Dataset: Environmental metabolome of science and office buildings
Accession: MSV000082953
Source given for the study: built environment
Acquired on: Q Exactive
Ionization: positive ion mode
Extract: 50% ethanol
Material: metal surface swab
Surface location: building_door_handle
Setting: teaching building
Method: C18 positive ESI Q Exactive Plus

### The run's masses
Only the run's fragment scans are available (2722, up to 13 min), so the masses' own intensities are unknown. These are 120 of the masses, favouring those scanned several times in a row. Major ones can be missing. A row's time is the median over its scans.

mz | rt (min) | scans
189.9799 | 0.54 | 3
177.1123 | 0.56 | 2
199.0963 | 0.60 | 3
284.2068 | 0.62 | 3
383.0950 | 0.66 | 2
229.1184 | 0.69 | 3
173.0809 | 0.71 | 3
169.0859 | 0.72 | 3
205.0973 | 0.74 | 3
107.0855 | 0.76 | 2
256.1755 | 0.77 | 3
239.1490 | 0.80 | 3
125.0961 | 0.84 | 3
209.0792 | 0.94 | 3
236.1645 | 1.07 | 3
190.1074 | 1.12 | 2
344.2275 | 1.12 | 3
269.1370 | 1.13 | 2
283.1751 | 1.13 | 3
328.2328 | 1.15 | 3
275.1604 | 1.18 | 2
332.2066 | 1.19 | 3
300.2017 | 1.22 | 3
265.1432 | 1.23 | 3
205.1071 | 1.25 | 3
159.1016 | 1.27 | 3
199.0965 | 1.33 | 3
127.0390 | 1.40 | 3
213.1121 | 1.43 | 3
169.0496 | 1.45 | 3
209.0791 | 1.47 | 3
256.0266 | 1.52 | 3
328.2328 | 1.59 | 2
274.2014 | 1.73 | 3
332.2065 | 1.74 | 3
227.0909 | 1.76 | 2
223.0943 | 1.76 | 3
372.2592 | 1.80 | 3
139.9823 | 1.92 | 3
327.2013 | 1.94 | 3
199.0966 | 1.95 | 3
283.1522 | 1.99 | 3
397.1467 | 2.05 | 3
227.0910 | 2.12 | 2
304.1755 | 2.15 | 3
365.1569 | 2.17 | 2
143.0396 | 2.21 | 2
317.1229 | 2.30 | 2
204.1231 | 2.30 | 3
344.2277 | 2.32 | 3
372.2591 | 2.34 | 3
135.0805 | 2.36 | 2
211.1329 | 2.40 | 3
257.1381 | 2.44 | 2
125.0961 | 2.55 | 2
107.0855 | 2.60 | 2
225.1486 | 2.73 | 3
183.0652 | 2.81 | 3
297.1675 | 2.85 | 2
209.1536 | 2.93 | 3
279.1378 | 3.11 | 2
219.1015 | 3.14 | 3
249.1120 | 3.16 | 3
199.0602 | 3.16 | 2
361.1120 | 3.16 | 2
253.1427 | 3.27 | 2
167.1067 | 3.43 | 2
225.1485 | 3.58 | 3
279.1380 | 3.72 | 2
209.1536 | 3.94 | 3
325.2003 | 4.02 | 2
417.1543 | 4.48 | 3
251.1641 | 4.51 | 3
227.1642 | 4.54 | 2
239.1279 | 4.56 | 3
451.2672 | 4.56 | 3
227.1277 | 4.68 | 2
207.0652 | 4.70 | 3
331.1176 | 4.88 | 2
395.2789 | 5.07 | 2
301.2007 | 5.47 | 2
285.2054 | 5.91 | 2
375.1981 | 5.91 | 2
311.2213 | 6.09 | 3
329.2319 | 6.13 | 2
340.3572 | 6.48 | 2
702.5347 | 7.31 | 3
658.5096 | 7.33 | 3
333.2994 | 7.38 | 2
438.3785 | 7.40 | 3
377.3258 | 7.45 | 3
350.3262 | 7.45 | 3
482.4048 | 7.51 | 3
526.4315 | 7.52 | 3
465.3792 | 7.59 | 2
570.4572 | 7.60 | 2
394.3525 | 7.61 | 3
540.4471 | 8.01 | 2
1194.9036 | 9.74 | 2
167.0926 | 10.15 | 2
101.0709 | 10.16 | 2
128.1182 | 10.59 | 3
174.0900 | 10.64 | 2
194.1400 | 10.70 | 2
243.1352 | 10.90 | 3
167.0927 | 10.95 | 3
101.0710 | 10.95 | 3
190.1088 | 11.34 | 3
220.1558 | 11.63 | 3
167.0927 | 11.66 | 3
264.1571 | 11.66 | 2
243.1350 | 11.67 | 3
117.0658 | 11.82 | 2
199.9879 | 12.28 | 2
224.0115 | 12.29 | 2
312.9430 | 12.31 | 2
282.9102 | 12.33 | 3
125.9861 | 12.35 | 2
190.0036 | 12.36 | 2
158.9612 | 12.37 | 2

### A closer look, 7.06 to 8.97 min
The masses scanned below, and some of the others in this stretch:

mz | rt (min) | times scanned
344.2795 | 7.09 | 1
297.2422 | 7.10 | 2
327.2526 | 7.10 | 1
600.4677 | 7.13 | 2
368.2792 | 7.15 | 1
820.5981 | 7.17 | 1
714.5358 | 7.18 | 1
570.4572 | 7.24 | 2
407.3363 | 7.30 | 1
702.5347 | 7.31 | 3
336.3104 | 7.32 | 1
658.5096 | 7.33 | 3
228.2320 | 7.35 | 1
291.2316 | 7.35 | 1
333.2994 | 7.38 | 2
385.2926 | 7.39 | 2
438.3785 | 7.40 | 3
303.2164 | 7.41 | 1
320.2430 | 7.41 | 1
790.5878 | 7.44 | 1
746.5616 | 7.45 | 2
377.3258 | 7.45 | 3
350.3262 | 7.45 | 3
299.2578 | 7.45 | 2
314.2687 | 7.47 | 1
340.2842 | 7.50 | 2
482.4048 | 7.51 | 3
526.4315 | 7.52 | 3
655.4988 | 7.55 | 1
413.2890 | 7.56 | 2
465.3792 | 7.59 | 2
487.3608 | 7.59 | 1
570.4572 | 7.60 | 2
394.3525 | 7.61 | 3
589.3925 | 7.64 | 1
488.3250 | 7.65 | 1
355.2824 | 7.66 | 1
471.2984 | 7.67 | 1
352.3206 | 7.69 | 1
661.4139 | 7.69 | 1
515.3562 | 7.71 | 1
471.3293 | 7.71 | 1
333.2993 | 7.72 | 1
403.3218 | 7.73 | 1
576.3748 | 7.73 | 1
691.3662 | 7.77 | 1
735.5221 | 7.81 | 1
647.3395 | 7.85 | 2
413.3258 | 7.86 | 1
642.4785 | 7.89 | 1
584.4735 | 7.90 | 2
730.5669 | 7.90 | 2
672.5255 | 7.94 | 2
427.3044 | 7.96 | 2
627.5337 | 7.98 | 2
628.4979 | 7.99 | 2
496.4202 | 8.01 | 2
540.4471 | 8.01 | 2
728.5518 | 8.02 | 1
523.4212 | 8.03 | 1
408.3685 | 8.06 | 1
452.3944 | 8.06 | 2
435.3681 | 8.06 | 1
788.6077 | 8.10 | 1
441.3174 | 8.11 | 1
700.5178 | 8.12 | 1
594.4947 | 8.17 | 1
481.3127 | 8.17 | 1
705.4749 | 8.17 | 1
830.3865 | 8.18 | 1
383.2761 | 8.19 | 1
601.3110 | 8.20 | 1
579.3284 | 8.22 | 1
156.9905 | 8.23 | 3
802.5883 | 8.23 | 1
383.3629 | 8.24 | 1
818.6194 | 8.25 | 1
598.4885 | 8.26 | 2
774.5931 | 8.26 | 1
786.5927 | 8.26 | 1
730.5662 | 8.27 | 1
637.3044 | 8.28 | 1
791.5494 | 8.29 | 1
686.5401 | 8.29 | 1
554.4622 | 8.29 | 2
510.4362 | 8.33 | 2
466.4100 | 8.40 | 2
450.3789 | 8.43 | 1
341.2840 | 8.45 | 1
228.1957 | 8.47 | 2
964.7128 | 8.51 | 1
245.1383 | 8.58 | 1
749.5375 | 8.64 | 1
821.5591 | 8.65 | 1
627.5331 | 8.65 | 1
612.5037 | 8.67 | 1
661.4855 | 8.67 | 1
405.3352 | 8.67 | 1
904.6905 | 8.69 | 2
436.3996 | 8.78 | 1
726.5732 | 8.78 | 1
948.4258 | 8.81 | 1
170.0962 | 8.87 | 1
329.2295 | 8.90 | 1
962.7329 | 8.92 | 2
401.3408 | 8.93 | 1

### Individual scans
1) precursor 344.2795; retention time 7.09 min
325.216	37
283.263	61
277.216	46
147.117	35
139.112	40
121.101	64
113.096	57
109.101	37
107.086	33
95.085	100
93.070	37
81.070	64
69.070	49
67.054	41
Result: Composition C19H38NO4+; not identified further.
Annotated peaks:
- 67.054: C5H7+
- 69.070: C5H9+
- 81.070: C6H9+
- 93.070: C7H9+
- 95.085: C7H11+
- 107.086: C8H11+
- 109.101: C8H13+
- 113.096: C7H13O+
- 121.101: C9H13+
- 139.112: C9H15O+
- 147.117: C11H15+
- 277.216: C18H29O2+
- 283.263: C18H35O2+

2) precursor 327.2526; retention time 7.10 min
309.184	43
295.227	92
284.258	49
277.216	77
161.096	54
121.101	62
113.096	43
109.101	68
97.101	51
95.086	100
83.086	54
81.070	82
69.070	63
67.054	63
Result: Composition C19H35O4+; not identified further.
Annotated peaks:
- 67.054: C5H7+
- 69.070: C5H9+
- 81.070: C6H9+
- 83.086: C6H11+
- 95.086: C7H11+
- 97.101: C7H13+
- 109.101: C8H13+
- 113.096: C7H13O+
- 121.101: C9H13+
- 161.096: C11H13O+
- 277.216: C18H29O2+
- 295.227: C18H31O3+

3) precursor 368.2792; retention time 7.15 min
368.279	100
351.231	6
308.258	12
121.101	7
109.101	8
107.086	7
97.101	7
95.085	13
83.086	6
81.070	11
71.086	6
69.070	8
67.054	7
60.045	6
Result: Composition C21H38NO4+; not identified further.
Annotated peaks:
- 60.045: C2H6NO+
- 67.054: C5H7+
- 69.070: C5H9+
- 71.086: C5H11+
- 81.070: C6H9+
- 83.086: C6H11+
- 95.085: C7H11+
- 97.101: C7H13+
- 107.086: C8H11+
- 109.101: C8H13+
- 121.101: C9H13+
- 308.258: C19H34NO2+
- 368.279: C21H38NO4+ precursor

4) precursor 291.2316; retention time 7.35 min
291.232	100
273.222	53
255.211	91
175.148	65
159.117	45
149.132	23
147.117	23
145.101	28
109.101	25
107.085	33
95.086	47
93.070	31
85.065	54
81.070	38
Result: Likely formula C19H30O2 ([M+H]+, ion C19H31O2+).
Possible structures for C19H30O2 [M+H]+ (probability):
- androst-5-en-3beta,17beta-diol, CC12CCC(O)CC1=CCC1C2CCC2(C)C(O)CCC12: 29%
- Cetadiol, CC12CCC3C(CC=C4CC(O)CCC43C)C1CC(O)C2: 3%
- other: 68%
Annotated peaks:
- 81.070: C6H9+
- 85.065: C5H9O+
- 93.070: C7H9+
- 95.086: C7H11+
- 107.085: C8H11+
- 109.101: C8H13+
- 145.101: C11H13+
- 147.117: C11H15+
- 149.132: C11H17+
- 159.117: C12H15+
- 175.148: C13H19+
- 255.211: C19H27+
- 273.222: C19H29O+
- 291.232: C19H31O2+ precursor

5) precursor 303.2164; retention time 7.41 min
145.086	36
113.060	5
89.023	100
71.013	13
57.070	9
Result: Tentatively dibutyl 2-butoxybutanedioate, CCCCOC(=O)CC(OCCCC)C(=O)OCCCC (C16H30O5, [M+H]+).
Possible structures for C16H30O5 [M+H]+ (probability):
- dibutyl 2-butoxybutanedioate, CCCCOC(=O)CC(OCCCC)C(=O)OCCCC: 60%
- bis(2-methylpropyl) 2-(2-methylpropoxy)butanedioate, CC(C)COC(=O)CC(OCC(C)C)C(=O)OCC(C)C: 9%
- other: 31%
Annotated peaks:
- 57.070: C4H9+
- 71.013: C3H3O2+
- 89.023: C3H5O3+
- 113.060: C6H9O2+
- 145.086: C7H13O3+

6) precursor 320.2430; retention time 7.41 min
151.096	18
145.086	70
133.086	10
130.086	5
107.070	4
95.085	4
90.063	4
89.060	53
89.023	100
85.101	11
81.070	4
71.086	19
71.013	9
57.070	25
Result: Comes out with scan 5, and the two masses fit one molecule, C16H30O5, as [M+H]+ there and [M+NH4]+ here. The ion is then C16H34NO5+.
Possible structures for C16H30O5 [M+NH4]+ (probability):
- dibutyl 2-butoxybutanedioate, CCCCOC(=O)CC(OCCCC)C(=O)OCCCC: 54%
- bis(2-methylpropyl) 2-(2-methylpropoxy)butanedioate, CC(C)COC(=O)CC(OCC(C)C)C(=O)OCC(C)C: 15%
- bis(2-methylpropyl) 2-butoxybutanedioate, CCCCOC(CC(=O)OCC(C)C)C(=O)OCC(C)C: 4%
- other: 27%
Annotated peaks:
- 57.070: C4H9+
- 71.013: C3H3O2+
- 71.086: C5H11+
- 85.101: C6H13+
- 89.023: C3H5O3+
- 89.060: C4H9O2+
- 95.085: C7H11+
- 133.086: C6H13O3+
- 145.086: C7H13O3+
- 151.096: C6H15O4+

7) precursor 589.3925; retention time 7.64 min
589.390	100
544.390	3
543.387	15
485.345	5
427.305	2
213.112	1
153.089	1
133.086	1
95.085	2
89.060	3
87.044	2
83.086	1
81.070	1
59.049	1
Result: Likely formula C29H58O10 ([M+Na]+, ion C29H58NaO10+). Class: Carboxylic acids and derivatives. This ion alone may not settle the call.
Annotated peaks:
- 59.049: C3H7O+
- 81.070: C6H9+
- 83.086: C6H11+
- 87.044: C4H7O2+
- 89.060: C4H9O2+
- 95.085: C7H11+
- 133.086: C6H13O3+
- 153.089: C7H14NaO2+
- 213.112: C11H17O4+
- 427.305: C22H44NaO6+
- 485.345: C25H50NaO7+
- 543.387: C28H56NaO8+
- 589.390: C29H58NaO10+ precursor

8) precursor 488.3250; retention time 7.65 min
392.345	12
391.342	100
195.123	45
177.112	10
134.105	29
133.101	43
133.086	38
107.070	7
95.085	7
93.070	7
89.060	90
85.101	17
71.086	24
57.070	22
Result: [M+NH4]+ of C22H46O8S; a weak lead is CCCCCCCCCCCCCCOCCOCCOCCOCCOS(=O)(=O)O or something close to it.
Annotated peaks:
- 57.070: C4H9+
- 71.086: C5H11+
- 85.101: C6H13+
- 89.060: C4H9O2+
- 93.070: C7H9+
- 95.085: C7H11+
- 107.070: C4H11O3+
- 133.086: C6H13O3+
- 133.101: C10H13+
- 177.112: C8H17O4+
- 195.123: C8H19O5+
- 391.342: C22H47O5+

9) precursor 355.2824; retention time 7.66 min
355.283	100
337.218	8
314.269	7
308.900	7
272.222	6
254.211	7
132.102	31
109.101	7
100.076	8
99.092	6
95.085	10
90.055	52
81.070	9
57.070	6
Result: Ion formula probably C19H40NaO4+. This scan alone may not settle the call.

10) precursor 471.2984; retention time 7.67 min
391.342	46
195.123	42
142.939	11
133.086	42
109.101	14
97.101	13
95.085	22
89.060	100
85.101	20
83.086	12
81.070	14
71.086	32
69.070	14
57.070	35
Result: Comes out with scan 8, and the two masses fit one molecule, C22H46O8S, as [M+NH4]+ there and [M+H]+ here. So this ion is probably C22H47O8S+.
Possible structures for C22H46O8S [M+H]+ (probability):
- CCCCCCCCCCCCCCOCCOCCOCCOCCOS(=O)(=O)O: 49%
- other: 51%
Annotated peaks:
- 57.070: C4H9+
- 69.070: C5H9+
- 71.086: C5H11+
- 81.070: C6H9+
- 83.086: C6H11+
- 85.101: C6H13+
- 89.060: C4H9O2+
- 95.085: C7H11+
- 97.101: C7H13+
- 109.101: C8H13+
- 133.086: C6H13O3+
- 195.123: C8H19O5+
- 391.342: C22H47O5+

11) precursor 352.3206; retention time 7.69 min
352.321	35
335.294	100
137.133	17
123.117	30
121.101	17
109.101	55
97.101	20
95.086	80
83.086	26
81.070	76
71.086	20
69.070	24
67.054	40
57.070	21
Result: A weak lead: FA 22:3, C22H38O2, [M+NH4]+.
Annotated peaks:
- 57.070: C4H9+
- 67.054: C5H7+
- 69.070: C5H9+
- 71.086: C5H11+
- 81.070: C6H9+
- 83.086: C6H11+
- 95.086: C7H11+
- 97.101: C7H13+
- 109.101: C8H13+
- 121.101: C9H13+
- 123.117: C9H15+
- 137.133: C10H17+
- 335.294: C22H39O2+
- 352.321: C22H42NO2+ precursor

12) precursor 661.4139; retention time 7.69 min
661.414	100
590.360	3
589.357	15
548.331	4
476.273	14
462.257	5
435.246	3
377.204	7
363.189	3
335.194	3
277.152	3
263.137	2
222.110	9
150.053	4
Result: Likely formula C33H58N4O8 ([M+Na]+, ion C33H58N4NaO8+). Class: Peptidomimetics. This scan alone may not settle the call.
Possible structures for C33H58N4O8 [M+Na]+ (probability):
- Sporidesmolide-I, CC(C)CC1N=C(O)C(C(C)C)N=C(O)C(C(C)C)OC(=O)C(CC(C)C)N(C)C(=O)C(C(C)C)N=C(O)C(C(C)C)OC1=O: 12%
- CC(C)CC1NC(=O)C(C(C)C)NC(=O)CC(C)COC(=O)C(CC(C)C)N(C)C(=O)C(C(C)C)NC(=O)C(C(C)C)OC1=O: 10%
- other: 78%
Annotated peaks:
- 150.053: C6H9NNaO2+
- 222.110: C10H17NNaO3+
- 263.137: C12H20N2NaO3+
- 277.152: C13H22N2NaO3+
- 335.194: C16H28N2NaO4+
- 363.189: C17H28N2NaO5+
- 462.257: C22H37N3NaO6+
- 476.273: C23H39N3NaO6+
- 589.357: C29H50N4NaO7+
- 661.414: C33H58N4NaO8+ precursor

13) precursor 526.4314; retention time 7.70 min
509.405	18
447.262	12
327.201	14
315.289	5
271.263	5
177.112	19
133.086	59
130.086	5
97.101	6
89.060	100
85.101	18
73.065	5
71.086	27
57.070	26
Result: [M+NH4]+ of C27H56O8; a weak lead is CCCCCCCCCCCCCOCCOCCOCCOCCOCCOCCOCCO or something close to it. Class: Organooxygen compounds.
Annotated peaks:
- 57.070: C4H9+
- 71.086: C5H11+
- 73.065: C4H9O+
- 85.101: C6H13+
- 97.101: C7H13+
- 271.263: C17H35O2+
- 327.201: C14H31O8+
- 509.405: C27H57O8+

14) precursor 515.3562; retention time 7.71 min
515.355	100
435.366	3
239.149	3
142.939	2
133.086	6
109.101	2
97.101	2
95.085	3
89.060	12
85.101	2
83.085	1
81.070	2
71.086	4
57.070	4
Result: Likely formula C26H52O8 ([M+Na]+, ion C26H52NaO8+). This ion alone may not settle the call.
Annotated peaks:
- 57.070: C4H9+
- 71.086: C5H11+
- 81.070: C6H9+
- 83.085: C6H11+
- 85.101: C6H13+
- 89.060: C4H9O2+
- 95.085: C7H11+
- 97.101: C7H13+
- 109.101: C8H13+
- 133.086: C6H13O3+
- 239.149: C10H23O6+
- 435.366: C24H51O6+
- 515.355: C26H52NaO8+ precursor

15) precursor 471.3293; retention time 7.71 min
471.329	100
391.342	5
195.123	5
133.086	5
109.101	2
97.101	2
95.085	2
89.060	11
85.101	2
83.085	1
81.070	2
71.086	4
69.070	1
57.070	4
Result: Fragments with one fitting formula: 133.086 C6H13O3+, 109.101 C8H13+, 97.101 C7H13+, 95.085 C7H11+, 89.060 C4H9O2+, 85.101 C6H13+, 83.085 C6H11+, 81.070 C6H9+, 71.086 C5H11+, 69.070 C5H9+, 57.070 C4H9+. Candidate ion formulas, none certain: C24H48NaO7+ 0.22.

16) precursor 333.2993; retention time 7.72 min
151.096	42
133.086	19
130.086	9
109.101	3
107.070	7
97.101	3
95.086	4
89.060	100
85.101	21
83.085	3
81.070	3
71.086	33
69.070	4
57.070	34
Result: [M+H]+ of C19H40O4; a weak lead is 2-[2-(2-tridecoxyethoxy)ethoxy]ethanol, CCCCCCCCCCCCCOCCOCCOCCO or something close to it. Class: Organooxygen compounds.
Annotated peaks:
- 57.070: C4H9+
- 71.086: C5H11+
- 85.101: C6H13+
- 95.086: C7H11+
- 107.070: C4H11O3+
- 151.096: C6H15O4+

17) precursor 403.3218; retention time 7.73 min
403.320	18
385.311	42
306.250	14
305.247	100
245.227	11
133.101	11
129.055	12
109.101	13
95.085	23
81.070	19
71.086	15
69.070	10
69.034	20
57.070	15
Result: Composition C26H43O3+; not identified further.
Annotated peaks:
- 57.070: C4H9+
- 69.034: C4H5O+
- 69.070: C5H9+
- 71.086: C5H11+
- 81.070: C6H9+
- 95.085: C7H11+
- 109.101: C8H13+
- 129.055: C6H9O3+
- 133.101: C10H13+
- 245.227: C18H29+
- 305.247: C20H33O2+
- 385.311: C26H41O2+
- 403.320: C26H43O3+ precursor

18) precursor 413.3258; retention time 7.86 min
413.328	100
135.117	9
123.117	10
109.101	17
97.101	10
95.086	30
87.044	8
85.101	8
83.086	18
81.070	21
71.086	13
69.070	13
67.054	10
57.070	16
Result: Level 4: C24H44O5 | [M+H]+.
Annotated peaks:
- 57.070: C4H9+
- 67.054: C5H7+
- 69.070: C5H9+
- 71.086: C5H11+
- 81.070: C6H9+
- 83.086: C6H11+
- 85.101: C6H13+
- 87.044: C4H7O2+
- 95.086: C7H11+
- 97.101: C7H13+
- 109.101: C8H13+
- 123.117: C9H15+
- 135.117: C10H15+
- 413.328: C24H45O5+ precursor

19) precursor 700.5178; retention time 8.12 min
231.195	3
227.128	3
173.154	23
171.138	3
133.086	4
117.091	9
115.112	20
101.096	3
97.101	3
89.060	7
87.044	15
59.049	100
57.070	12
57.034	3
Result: [M+NH4]+ of C35H70O12; a weak lead is CCCCCCCCCCCCCC(=O)OCCOCCOCCOCCOCCOCCOCCOCCOCCOCCOC or something close to it. This scan alone may not settle the call.
Annotated peaks:
- 57.070: C4H9+
- 59.049: C3H7O+
- 87.044: C4H7O2+
- 89.060: C4H9O2+
- 115.112: C7H15O+
- 117.091: C6H13O2+
- 133.086: C6H13O3+
- 173.154: C10H21O2+

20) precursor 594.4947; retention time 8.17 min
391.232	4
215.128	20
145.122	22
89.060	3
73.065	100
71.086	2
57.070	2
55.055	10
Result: Ion formula probably C32H68NO8+.
Possible structures for C32H64O8 [M+NH4]+ (probability):
- 1,6,11,16,21,26,31,36-octaoxacyclotetracontane, C1CCOCCCCOCCCCOCCCCOCCCCOCCCCOCCCCOCCCCOC1: 32%
- other: 68%
Annotated peaks:
- 55.055: C4H7+
- 73.065: C4H9O+
- 145.122: C8H17O2+
- 215.128: C11H19O4+

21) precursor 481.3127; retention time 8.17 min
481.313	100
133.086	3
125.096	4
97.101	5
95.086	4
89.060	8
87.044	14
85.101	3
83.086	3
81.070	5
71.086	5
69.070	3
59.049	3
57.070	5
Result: Ion formula probably C25H46NaO7+.
Annotated peaks:
- 57.070: C4H9+
- 59.049: C3H7O+
- 69.070: C5H9+
- 71.086: C5H11+
- 81.070: C6H9+
- 83.086: C6H11+
- 85.101: C6H13+
- 87.044: C4H7O2+
- 95.086: C7H11+
- 97.101: C7H13+
- 125.096: C8H13O+
- 481.313: C25H46NaO7+ precursor

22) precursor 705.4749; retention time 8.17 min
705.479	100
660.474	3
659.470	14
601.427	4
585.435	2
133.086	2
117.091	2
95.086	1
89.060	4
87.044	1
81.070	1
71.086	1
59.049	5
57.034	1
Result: Appears at about the same time as scan 19, and together they fit one molecule, C35H70O12, as [M+NH4]+ there and [M+Na]+ here. So this ion is probably C35H70NaO12+.
Annotated peaks:
- 57.034: C3H5O+
- 59.049: C3H7O+
- 71.086: C5H11+
- 81.070: C6H9+
- 87.044: C4H7O2+
- 89.060: C4H9O2+
- 95.086: C7H11+
- 117.091: C6H13O2+
- 133.086: C6H13O3+
- 601.427: C31H62NaO9+
- 659.470: C34H68NaO10+
- 705.479: C35H70NaO12+ precursor

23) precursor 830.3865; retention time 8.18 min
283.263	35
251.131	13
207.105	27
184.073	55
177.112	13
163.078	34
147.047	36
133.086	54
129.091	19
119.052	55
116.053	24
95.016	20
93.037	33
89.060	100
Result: Fragments with one fitting formula: 133.086 C6H13O3+, 129.091 C7H13O2+, 89.060 C4H9O2+.

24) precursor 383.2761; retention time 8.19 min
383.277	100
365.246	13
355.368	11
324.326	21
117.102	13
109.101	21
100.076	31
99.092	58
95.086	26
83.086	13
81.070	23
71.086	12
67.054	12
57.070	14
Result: Likely formula C20H40O5 ([M+Na]+, ion C20H40NaO5+). This ion alone may not settle the call.
Annotated peaks:
- 57.070: C4H9+
- 67.054: C5H7+
- 71.086: C5H11+
- 81.070: C6H9+
- 83.086: C6H11+
- 95.086: C7H11+
- 109.101: C8H13+
- 383.277: C20H40NaO5+ precursor

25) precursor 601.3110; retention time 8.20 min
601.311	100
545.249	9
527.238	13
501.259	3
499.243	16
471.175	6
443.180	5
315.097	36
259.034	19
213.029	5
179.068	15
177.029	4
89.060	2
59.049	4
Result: Likely formula C28H51O10P ([M+Na]+, ion C28H51NaO10P+).
Annotated peaks:
- 59.049: C3H7O+
- 89.060: C4H9O2+
- 177.029: C4H11NaO4P+
- 179.068: C8H12NaO3+
- 213.029: C7H11NaO4P+
- 259.034: C8H13NaO6P+
- 315.097: C12H21NaO6P+
- 443.180: C19H33NaO8P+
- 471.175: C20H33NaO9P+
- 499.243: C23H41NaO8P+
- 501.259: C23H43NaO8P+
- 527.238: C24H41NaO9P+
- 545.249: C24H43NaO10P+
- 601.311: C28H51NaO10P+ precursor

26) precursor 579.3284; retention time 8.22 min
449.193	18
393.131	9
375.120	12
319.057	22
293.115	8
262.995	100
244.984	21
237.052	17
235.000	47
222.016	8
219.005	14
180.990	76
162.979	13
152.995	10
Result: Comes out with scan 25, and together they fit one molecule, C28H51O10P, as [M+Na]+ there and [M+H]+ here. So this ion is probably C28H52O10P+.
Annotated peaks:
- 152.995: C3H6O5P+
- 162.979: C4H4O5P+
- 180.990: C4H6O6P+
- 219.005: C7H8O6P+
- 235.000: C7H8O7P+
- 237.052: C8H14O6P+
- 244.984: C8H6O7P+
- 262.995: C8H8O8P+
- 293.115: C12H22O6P+
- 393.131: C16H26O9P+
- 449.193: C20H34O9P+

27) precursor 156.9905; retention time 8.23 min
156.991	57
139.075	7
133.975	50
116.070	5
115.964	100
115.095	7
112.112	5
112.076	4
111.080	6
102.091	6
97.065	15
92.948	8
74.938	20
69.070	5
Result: Reads as inorganic or metal-containing ion. This scan alone may not settle the call.

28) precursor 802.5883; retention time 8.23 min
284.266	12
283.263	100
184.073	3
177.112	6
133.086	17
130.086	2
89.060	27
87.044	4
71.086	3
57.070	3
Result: Likely CCCCCCCCCCCCCCCC(=O)OCCOCCOCCOCCOCCOCCOCCOCCOCCOCCOCCOCCO or a close isomer (C40H80O14, [M+NH4]+). Class: Fatty Acyls.
Annotated peaks:
- 87.044: C4H7O2+
- 89.060: C4H9O2+
- 133.086: C6H13O3+
- 177.112: C8H17O4+
- 283.263: C18H35O2+

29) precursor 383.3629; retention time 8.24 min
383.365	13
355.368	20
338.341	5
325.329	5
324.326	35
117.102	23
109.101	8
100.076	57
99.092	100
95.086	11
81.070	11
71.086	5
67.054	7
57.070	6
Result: Likely formula C23H46N2O2 ([M+H]+, ion C23H47N2O2+).
Annotated peaks:
- 57.070: C4H9+
- 67.054: C5H7+
- 71.086: C5H11+
- 81.070: C6H9+
- 95.086: C7H11+
- 99.092: C5H11N2+
- 100.076: C5H10NO+
- 109.101: C8H13+
- 117.102: C5H13N2O+
- 324.326: C21H42NO+
- 338.341: C22H44NO+
- 355.368: C22H47N2O+
- 383.365: C23H47N2O2+ precursor

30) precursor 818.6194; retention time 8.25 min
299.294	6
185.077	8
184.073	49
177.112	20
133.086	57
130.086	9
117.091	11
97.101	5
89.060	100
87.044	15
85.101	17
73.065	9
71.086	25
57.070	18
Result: Fragments with one fitting formula: 133.086 C6H13O3+, 130.086 C6H12NO2+, 117.091 C6H13O2+, 97.101 C7H13+, 89.060 C4H9O2+, 87.044 C4H7O2+, 85.101 C6H13+, 73.065 C4H9O+, 71.086 C5H11+, 57.070 C4H9+.

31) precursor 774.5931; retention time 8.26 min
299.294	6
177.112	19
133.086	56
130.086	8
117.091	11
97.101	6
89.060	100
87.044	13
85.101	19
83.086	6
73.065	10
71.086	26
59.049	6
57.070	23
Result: Likely formula C39H80O13 ([M+NH4]+, ion C39H84NO13+).
Possible structures for C39H80O13 [M+NH4]+ (probability):
- CCCCCCCCCCCCCCCOCCOCCOCCOCCOCCOCCOCCOCCOCCOCCOCCOCCO: 8%
- CCCCCCCCCCCCCOCC(C)OCC(C)OCCOCCOCCOCCOCCOCCOCCOCCOCCOCCO (in silico): 3%
- CCCCCCCCCCCCOCC(C)OCC(C)OCC(C)OCCOCCOCCOCCOCCOCCOCCOCCOCCO (in silico): 3%
- other: 86%
Annotated peaks:
- 57.070: C4H9+
- 59.049: C3H7O+
- 71.086: C5H11+
- 73.065: C4H9O+
- 83.086: C6H11+
- 85.101: C6H13+
- 87.044: C4H7O2+
- 89.060: C4H9O2+
- 97.101: C7H13+
- 117.091: C6H13O2+
- 133.086: C6H13O3+
- 177.112: C8H17O4+
- 299.294: C19H39O2+

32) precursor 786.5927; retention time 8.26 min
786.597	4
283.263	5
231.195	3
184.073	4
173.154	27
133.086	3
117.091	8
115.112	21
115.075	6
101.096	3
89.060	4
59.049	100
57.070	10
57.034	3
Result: Fragments with one fitting formula: 173.154 C10H21O2+, 117.091 C6H13O2+, 115.112 C7H15O+, 115.075 C6H11O2+, 59.049 C3H7O+, 57.070 C4H9+.

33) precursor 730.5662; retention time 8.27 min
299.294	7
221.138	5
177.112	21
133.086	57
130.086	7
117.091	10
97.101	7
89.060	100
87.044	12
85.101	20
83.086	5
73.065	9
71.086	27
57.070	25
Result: Ion formula probably C37H80NO12+.
Possible structures for C37H76O12 [M+NH4]+ (probability):
- CCCCCCCCCCCCCCCOCCOCCOCCOCCOCCOCCOCCOCCOCCOCCOCCO: 50%
- other: 50%
Annotated peaks:
- 57.070: C4H9+
- 71.086: C5H11+
- 73.065: C4H9O+
- 83.086: C6H11+
- 85.101: C6H13+
- 87.044: C4H7O2+
- 89.060: C4H9O2+
- 97.101: C7H13+
- 117.091: C6H13O2+
- 133.086: C6H13O3+
- 177.112: C8H17O4+
- 221.138: C10H21O5+
- 299.294: C19H39O2+

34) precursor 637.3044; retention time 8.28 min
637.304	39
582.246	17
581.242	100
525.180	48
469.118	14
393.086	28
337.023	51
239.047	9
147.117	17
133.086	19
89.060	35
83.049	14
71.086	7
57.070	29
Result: Tentatively CC(C)(C)c1ccc(OP2(=O)OCC3(CO2)COP(=O)(Oc2ccc(C(C)(C)C)cc2C(C)(C)C)OC3)c(C(C)(C)C)c1 (C33H50O8P2, [M+H]+).
Possible structures for C33H50O8P2 [M+H]+ (probability):
- CC(C)(C)c1ccc(OP2(=O)OCC3(CO2)COP(=O)(Oc2ccc(C(C)(C)C)cc2C(C)(C)C)OC3)c(C(C)(C)C)c1: 61%
- other: 39%
Annotated peaks:
- 57.070: C4H9+
- 71.086: C5H11+
- 83.049: C5H7O+
- 147.117: C11H15+
- 239.047: C11H12O4P+
- 337.023: C11H15O8P2+
- 393.086: C15H23O8P2+
- 469.118: C21H27O8P2+
- 525.180: C25H35O8P2+
- 581.242: C29H43O8P2+
- 637.304: C33H51O8P2+ precursor

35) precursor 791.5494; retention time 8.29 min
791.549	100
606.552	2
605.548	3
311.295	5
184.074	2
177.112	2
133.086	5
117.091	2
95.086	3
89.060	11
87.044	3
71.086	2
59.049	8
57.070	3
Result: Fragments with one fitting formula: 133.086 C6H13O3+, 117.091 C6H13O2+, 95.086 C7H11+, 89.060 C4H9O2+, 87.044 C4H7O2+, 71.086 C5H11+, 59.049 C3H7O+, 57.070 C4H9+.

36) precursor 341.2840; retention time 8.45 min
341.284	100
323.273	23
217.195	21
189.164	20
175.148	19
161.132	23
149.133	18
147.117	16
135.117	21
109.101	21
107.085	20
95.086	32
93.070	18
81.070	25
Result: Composition C24H37O+; not identified further.
Annotated peaks:
- 81.070: C6H9+
- 93.070: C7H9+
- 95.086: C7H11+
- 107.085: C8H11+
- 109.101: C8H13+
- 135.117: C10H15+
- 147.117: C11H15+
- 149.133: C11H17+
- 161.132: C12H17+
- 175.148: C13H19+
- 189.164: C14H21+
- 217.195: C16H25+
- 323.273: C24H35+
- 341.284: C24H37O+ precursor

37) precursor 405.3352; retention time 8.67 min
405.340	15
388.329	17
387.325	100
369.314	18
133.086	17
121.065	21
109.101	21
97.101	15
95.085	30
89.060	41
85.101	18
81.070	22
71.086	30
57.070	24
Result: Composition C26H45O3+; not identified further.
Annotated peaks:
- 57.070: C4H9+
- 71.086: C5H11+
- 81.070: C6H9+
- 85.101: C6H13+
- 95.085: C7H11+
- 97.101: C7H13+
- 109.101: C8H13+
- 121.065: C8H9O+
- 369.314: C26H41O+
- 387.325: C26H43O2+
- 405.340: C26H45O3+ precursor

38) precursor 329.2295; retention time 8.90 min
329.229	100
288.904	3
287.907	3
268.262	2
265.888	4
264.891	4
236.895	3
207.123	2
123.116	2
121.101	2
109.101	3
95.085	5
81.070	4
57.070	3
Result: Fragments with one fitting formula: 123.116 C9H15+, 121.101 C9H13+, 109.101 C8H13+, 95.085 C7H11+, 81.070 C6H9+, 57.070 C4H9+.

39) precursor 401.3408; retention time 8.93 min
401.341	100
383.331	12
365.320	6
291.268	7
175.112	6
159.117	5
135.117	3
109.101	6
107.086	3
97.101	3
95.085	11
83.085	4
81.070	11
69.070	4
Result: Likely formula C27H44O2 ([M+H]+, ion C27H45O2+). Class: Steroids and steroid derivatives.
Possible structures for C27H44O2 [M+H]+ (probability):
- 7-Oxocholesterol, CC(C)CCCC(C)C1CCC2C3C(=O)C=C4CC(O)CCC4(C)C3CCC12C: 38%
- CC(C)CCCC(C)C1CCC2C3C(=O)C=C4CCCC(O)C4(C)C3CCC12C: 4%
- alfacalcidol, C=C1C(=CC=C2CCCC3(C)C2CCC3C(C)CCCC(C)C)CC(O)CC1O: 4%
- CC(C)CCCC(C)C1CCC2C3C(C=O)=C4CC(O)CCC4(C)C3CCC12C: 3%
- other: 51%
Annotated peaks:
- 69.070: C5H9+
- 81.070: C6H9+
- 83.085: C6H11+
- 95.085: C7H11+
- 97.101: C7H13+
- 107.086: C8H11+
- 109.101: C8H13+
- 135.117: C10H15+
- 159.117: C12H15+
- 175.112: C12H15O+
- 291.268: C20H35O+
- 365.320: C27H41+
- 383.331: C27H43O+
- 401.341: C27H45O2+ precursor

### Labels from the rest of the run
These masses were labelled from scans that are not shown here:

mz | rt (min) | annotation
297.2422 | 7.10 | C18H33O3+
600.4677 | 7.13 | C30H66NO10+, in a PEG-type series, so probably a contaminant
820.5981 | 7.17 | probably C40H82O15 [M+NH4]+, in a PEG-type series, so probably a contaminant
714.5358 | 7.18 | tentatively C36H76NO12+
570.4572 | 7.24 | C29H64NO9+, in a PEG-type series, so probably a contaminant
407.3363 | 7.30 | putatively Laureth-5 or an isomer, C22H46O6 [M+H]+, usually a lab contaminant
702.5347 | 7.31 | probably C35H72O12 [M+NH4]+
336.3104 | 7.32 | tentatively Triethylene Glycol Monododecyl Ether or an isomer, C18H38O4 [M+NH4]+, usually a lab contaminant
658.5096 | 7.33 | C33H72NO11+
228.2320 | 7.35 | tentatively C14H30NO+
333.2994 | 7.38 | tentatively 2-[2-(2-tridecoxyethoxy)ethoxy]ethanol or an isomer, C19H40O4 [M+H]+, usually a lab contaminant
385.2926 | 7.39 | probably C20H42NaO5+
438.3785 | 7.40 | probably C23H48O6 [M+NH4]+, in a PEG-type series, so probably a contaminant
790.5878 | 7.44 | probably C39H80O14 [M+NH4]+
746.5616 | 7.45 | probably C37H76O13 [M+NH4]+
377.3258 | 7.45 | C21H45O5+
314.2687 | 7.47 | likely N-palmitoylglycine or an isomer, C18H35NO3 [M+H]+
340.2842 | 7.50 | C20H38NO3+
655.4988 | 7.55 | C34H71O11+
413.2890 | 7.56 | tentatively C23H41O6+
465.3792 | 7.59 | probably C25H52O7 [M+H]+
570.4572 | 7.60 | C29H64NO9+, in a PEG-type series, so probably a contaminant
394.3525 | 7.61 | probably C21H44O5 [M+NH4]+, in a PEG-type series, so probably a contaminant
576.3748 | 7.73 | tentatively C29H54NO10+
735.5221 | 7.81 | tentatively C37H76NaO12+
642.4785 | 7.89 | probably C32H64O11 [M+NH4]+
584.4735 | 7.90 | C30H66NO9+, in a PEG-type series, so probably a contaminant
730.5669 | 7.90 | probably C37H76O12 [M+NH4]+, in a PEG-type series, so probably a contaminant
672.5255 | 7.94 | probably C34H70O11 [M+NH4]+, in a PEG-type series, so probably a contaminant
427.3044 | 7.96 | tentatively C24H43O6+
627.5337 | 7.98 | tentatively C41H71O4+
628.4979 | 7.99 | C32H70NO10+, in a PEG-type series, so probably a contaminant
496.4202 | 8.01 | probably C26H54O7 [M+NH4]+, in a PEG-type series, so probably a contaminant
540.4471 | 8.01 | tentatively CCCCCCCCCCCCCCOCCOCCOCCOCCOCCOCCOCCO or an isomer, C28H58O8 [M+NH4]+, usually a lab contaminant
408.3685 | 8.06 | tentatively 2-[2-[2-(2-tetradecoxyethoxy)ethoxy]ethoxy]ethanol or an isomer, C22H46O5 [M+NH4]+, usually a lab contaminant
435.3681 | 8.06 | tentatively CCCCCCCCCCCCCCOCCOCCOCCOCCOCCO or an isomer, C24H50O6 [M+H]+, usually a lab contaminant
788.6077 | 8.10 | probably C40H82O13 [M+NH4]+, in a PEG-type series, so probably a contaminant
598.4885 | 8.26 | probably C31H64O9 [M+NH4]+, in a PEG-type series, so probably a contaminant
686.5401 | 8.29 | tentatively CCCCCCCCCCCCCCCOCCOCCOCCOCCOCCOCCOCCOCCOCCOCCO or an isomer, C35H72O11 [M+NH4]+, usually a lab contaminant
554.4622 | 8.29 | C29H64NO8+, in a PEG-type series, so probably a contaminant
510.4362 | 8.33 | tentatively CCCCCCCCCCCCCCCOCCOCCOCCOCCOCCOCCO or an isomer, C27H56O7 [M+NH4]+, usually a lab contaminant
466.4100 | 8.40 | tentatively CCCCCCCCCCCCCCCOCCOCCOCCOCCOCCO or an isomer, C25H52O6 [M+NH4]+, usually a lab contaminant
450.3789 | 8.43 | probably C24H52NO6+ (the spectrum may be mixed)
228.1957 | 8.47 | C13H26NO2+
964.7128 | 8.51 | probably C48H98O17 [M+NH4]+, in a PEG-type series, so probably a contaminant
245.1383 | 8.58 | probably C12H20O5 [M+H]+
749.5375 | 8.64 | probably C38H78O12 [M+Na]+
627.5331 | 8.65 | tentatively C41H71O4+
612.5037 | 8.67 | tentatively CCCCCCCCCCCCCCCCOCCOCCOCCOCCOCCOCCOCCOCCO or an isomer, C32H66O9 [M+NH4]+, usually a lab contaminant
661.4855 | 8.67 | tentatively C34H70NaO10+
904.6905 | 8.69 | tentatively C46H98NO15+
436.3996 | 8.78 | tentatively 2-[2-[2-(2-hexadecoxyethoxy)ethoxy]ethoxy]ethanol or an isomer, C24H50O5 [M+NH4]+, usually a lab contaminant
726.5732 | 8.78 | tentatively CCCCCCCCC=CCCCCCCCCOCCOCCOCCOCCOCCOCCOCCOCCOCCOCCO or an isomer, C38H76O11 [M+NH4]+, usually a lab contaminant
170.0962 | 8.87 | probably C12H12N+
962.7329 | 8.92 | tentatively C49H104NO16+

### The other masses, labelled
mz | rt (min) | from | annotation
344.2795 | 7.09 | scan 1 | C19H38NO4+
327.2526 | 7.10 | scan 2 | C19H35O4+
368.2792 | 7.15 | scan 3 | C21H38NO4+
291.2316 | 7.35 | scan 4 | probably C19H30O2 [M+H]+
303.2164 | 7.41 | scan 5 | tentatively dibutyl 2-butoxybutanedioate, C16H30O5 [M+H]+, usually a lab contaminant
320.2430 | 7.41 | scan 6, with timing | probably [M+NH4]+ of the molecule that gives 303.2164 (tentatively dibutyl 2-butoxybutanedioate), usually a lab contaminant
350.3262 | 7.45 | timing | probably [M+NH4]+ of the molecule that gives 333.2994 (tentatively 2-[2-(2-tridecoxyethoxy)ethoxy]ethanol or an isomer), usually a lab contaminant
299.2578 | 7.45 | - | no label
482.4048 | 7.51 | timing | probably [M+NH4]+ of the molecule that gives 465.3792 (C25H52O7)
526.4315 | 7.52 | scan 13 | tentatively CCCCCCCCCCCCCOCCOCCOCCOCCOCCOCCOCCO or an isomer, C27H56O8 [M+NH4]+, usually a lab contaminant
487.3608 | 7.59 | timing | probably [M+Na]+ of the molecule that gives 465.3792 (C25H52O7)
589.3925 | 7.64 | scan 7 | probably C29H58O10 [M+Na]+
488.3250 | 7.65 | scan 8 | tentatively CCCCCCCCCCCCCCOCCOCCOCCOCCOS(=O)(=O)O or an isomer, C22H46O8S [M+NH4]+, usually a lab contaminant
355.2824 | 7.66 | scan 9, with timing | probably [M+Na]+ of the molecule that gives 333.2993 (tentatively 2-[2-(2-tridecoxyethoxy)ethoxy]ethanol or an isomer), usually a lab contaminant
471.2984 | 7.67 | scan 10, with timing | probably [M+H]+ of the molecule that gives 488.3250 (tentatively CCCCCCCCCCCCCCOCCOCCOCCOCCOS(=O)(=O)O or an isomer), usually a lab contaminant
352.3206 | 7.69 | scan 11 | tentatively FA 22:3, C22H38O2 [M+NH4]+
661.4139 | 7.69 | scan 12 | probably C33H58N4O8 [M+Na]+
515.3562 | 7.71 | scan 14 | probably C26H52O8 [M+Na]+
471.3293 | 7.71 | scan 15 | no label
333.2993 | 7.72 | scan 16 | tentatively 2-[2-(2-tridecoxyethoxy)ethoxy]ethanol or an isomer, C19H40O4 [M+H]+, usually a lab contaminant
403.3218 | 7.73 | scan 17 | C26H43O3+
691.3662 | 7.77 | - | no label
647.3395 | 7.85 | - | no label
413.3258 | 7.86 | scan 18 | probably C24H44O5 [M+H]+
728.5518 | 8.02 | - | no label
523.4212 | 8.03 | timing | probably [M+H]+ of the molecule that gives 540.4471 (tentatively CCCCCCCCCCCCCCOCCOCCOCCOCCOCCOCCOCCO or an isomer), usually a lab contaminant
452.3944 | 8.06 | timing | probably [M+NH4]+ of the molecule that gives 435.3681 (tentatively CCCCCCCCCCCCCCOCCOCCOCCOCCOCCO or an isomer), usually a lab contaminant
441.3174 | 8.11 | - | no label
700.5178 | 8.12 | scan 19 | tentatively CCCCCCCCCCCCCC(=O)OCCOCCOCCOCCOCCOCCOCCOCCOCCOCCOC or an isomer, C35H70O12 [M+NH4]+, usually a lab contaminant
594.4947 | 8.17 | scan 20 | tentatively C32H68NO8+
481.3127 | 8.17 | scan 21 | tentatively C25H46NaO7+
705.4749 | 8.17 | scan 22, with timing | probably [M+Na]+ of the molecule that gives 700.5178 (C35H70O12), usually a lab contaminant
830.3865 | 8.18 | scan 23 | no label
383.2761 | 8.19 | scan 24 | probably C20H40O5 [M+Na]+
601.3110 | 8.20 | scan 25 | probably C28H51O10P [M+Na]+
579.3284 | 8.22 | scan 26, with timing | probably [M+H]+ of the molecule that gives 601.3110 (C28H51O10P)
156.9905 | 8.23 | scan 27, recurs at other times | probably an inorganic or metal-containing ion (perhaps background, or a peak's tail)
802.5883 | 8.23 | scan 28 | likely CCCCCCCCCCCCCCCC(=O)OCCOCCOCCOCCOCCOCCOCCOCCOCCOCCOCCOCCO or an isomer, C40H80O14 [M+NH4]+, usually a lab contaminant
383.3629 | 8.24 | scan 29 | probably C23H46N2O2 [M+H]+
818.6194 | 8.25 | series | likely an ethoxylated polymer, in a series with steps of C2H4O
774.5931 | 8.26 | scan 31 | probably C39H80O13 [M+NH4]+, in a PEG-type series, so probably a contaminant
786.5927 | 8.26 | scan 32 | no label
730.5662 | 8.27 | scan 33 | tentatively C37H80NO12+, in a PEG-type series, so probably a contaminant
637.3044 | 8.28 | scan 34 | tentatively CC(C)(C)c1ccc(OP2(=O)OCC3(CO2)COP(=O)(Oc2ccc(C(C)(C)C)cc2C(C)(C)C)OC3)c(C(C)(C)C)c1, C33H50O8P2 [M+H]+, usually a lab contaminant
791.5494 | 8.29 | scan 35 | no label
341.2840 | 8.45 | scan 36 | C24H37O+
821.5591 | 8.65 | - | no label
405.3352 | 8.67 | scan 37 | C26H45O3+
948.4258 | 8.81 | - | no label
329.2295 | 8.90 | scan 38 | no label
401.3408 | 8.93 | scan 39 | probably C27H44O2 [M+H]+

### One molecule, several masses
- At 7.38 min, 2 masses probably come from one molecule, tentatively 2-[2-(2-tridecoxyethoxy)ethoxy]ethanol or an isomer (C19H40O4), usually a lab contaminant: 333.2994 [M+H]+ and 350.3262 [M+NH4]+.
- At 7.41 min, 2 masses probably come from one molecule, tentatively dibutyl 2-butoxybutanedioate (C16H30O5), usually a lab contaminant: 303.2164 [M+H]+ and 320.2430 [M+NH4]+.
- At 7.59 min, 3 masses probably come from one molecule, C25H52O7: 465.3792 [M+H]+, 487.3608 [M+Na]+ and 482.4048 [M+NH4]+.
- At 7.65 min, 2 masses probably come from one molecule, tentatively CCCCCCCCCCCCCCOCCOCCOCCOCCOS(=O)(=O)O or an isomer (C22H46O8S), usually a lab contaminant: 488.3250 [M+NH4]+ and 471.2984 [M+H]+.
- At 7.72 min, 2 masses probably come from one molecule, tentatively 2-[2-(2-tridecoxyethoxy)ethoxy]ethanol or an isomer (C19H40O4), usually a lab contaminant: 333.2993 [M+H]+ and 355.2824 [M+Na]+.
- At 8.01 min, 2 masses probably come from one molecule, tentatively CCCCCCCCCCCCCCOCCOCCOCCOCCOCCOCCOCCO or an isomer (C28H58O8), usually a lab contaminant: 540.4471 [M+NH4]+ and 523.4212 [M+H]+.
- At 8.06 min, 2 masses probably come from one molecule, tentatively CCCCCCCCCCCCCCOCCOCCOCCOCCOCCO or an isomer (C24H50O6), usually a lab contaminant: 435.3681 [M+H]+ and 452.3944 [M+NH4]+.
- At 8.12 min, 2 masses probably come from one molecule, tentatively CCCCCCCCCCCCCC(=O)OCCOCCOCCOCCOCCOCCOCCOCCOCCOCCOC or an isomer (C35H70O12), usually a lab contaminant: 700.5178 [M+NH4]+ and 705.4749 [M+Na]+.
- At 8.20 min, 2 masses probably come from one molecule, C28H51O10P: 601.3110 [M+Na]+ and 579.3284 [M+H]+.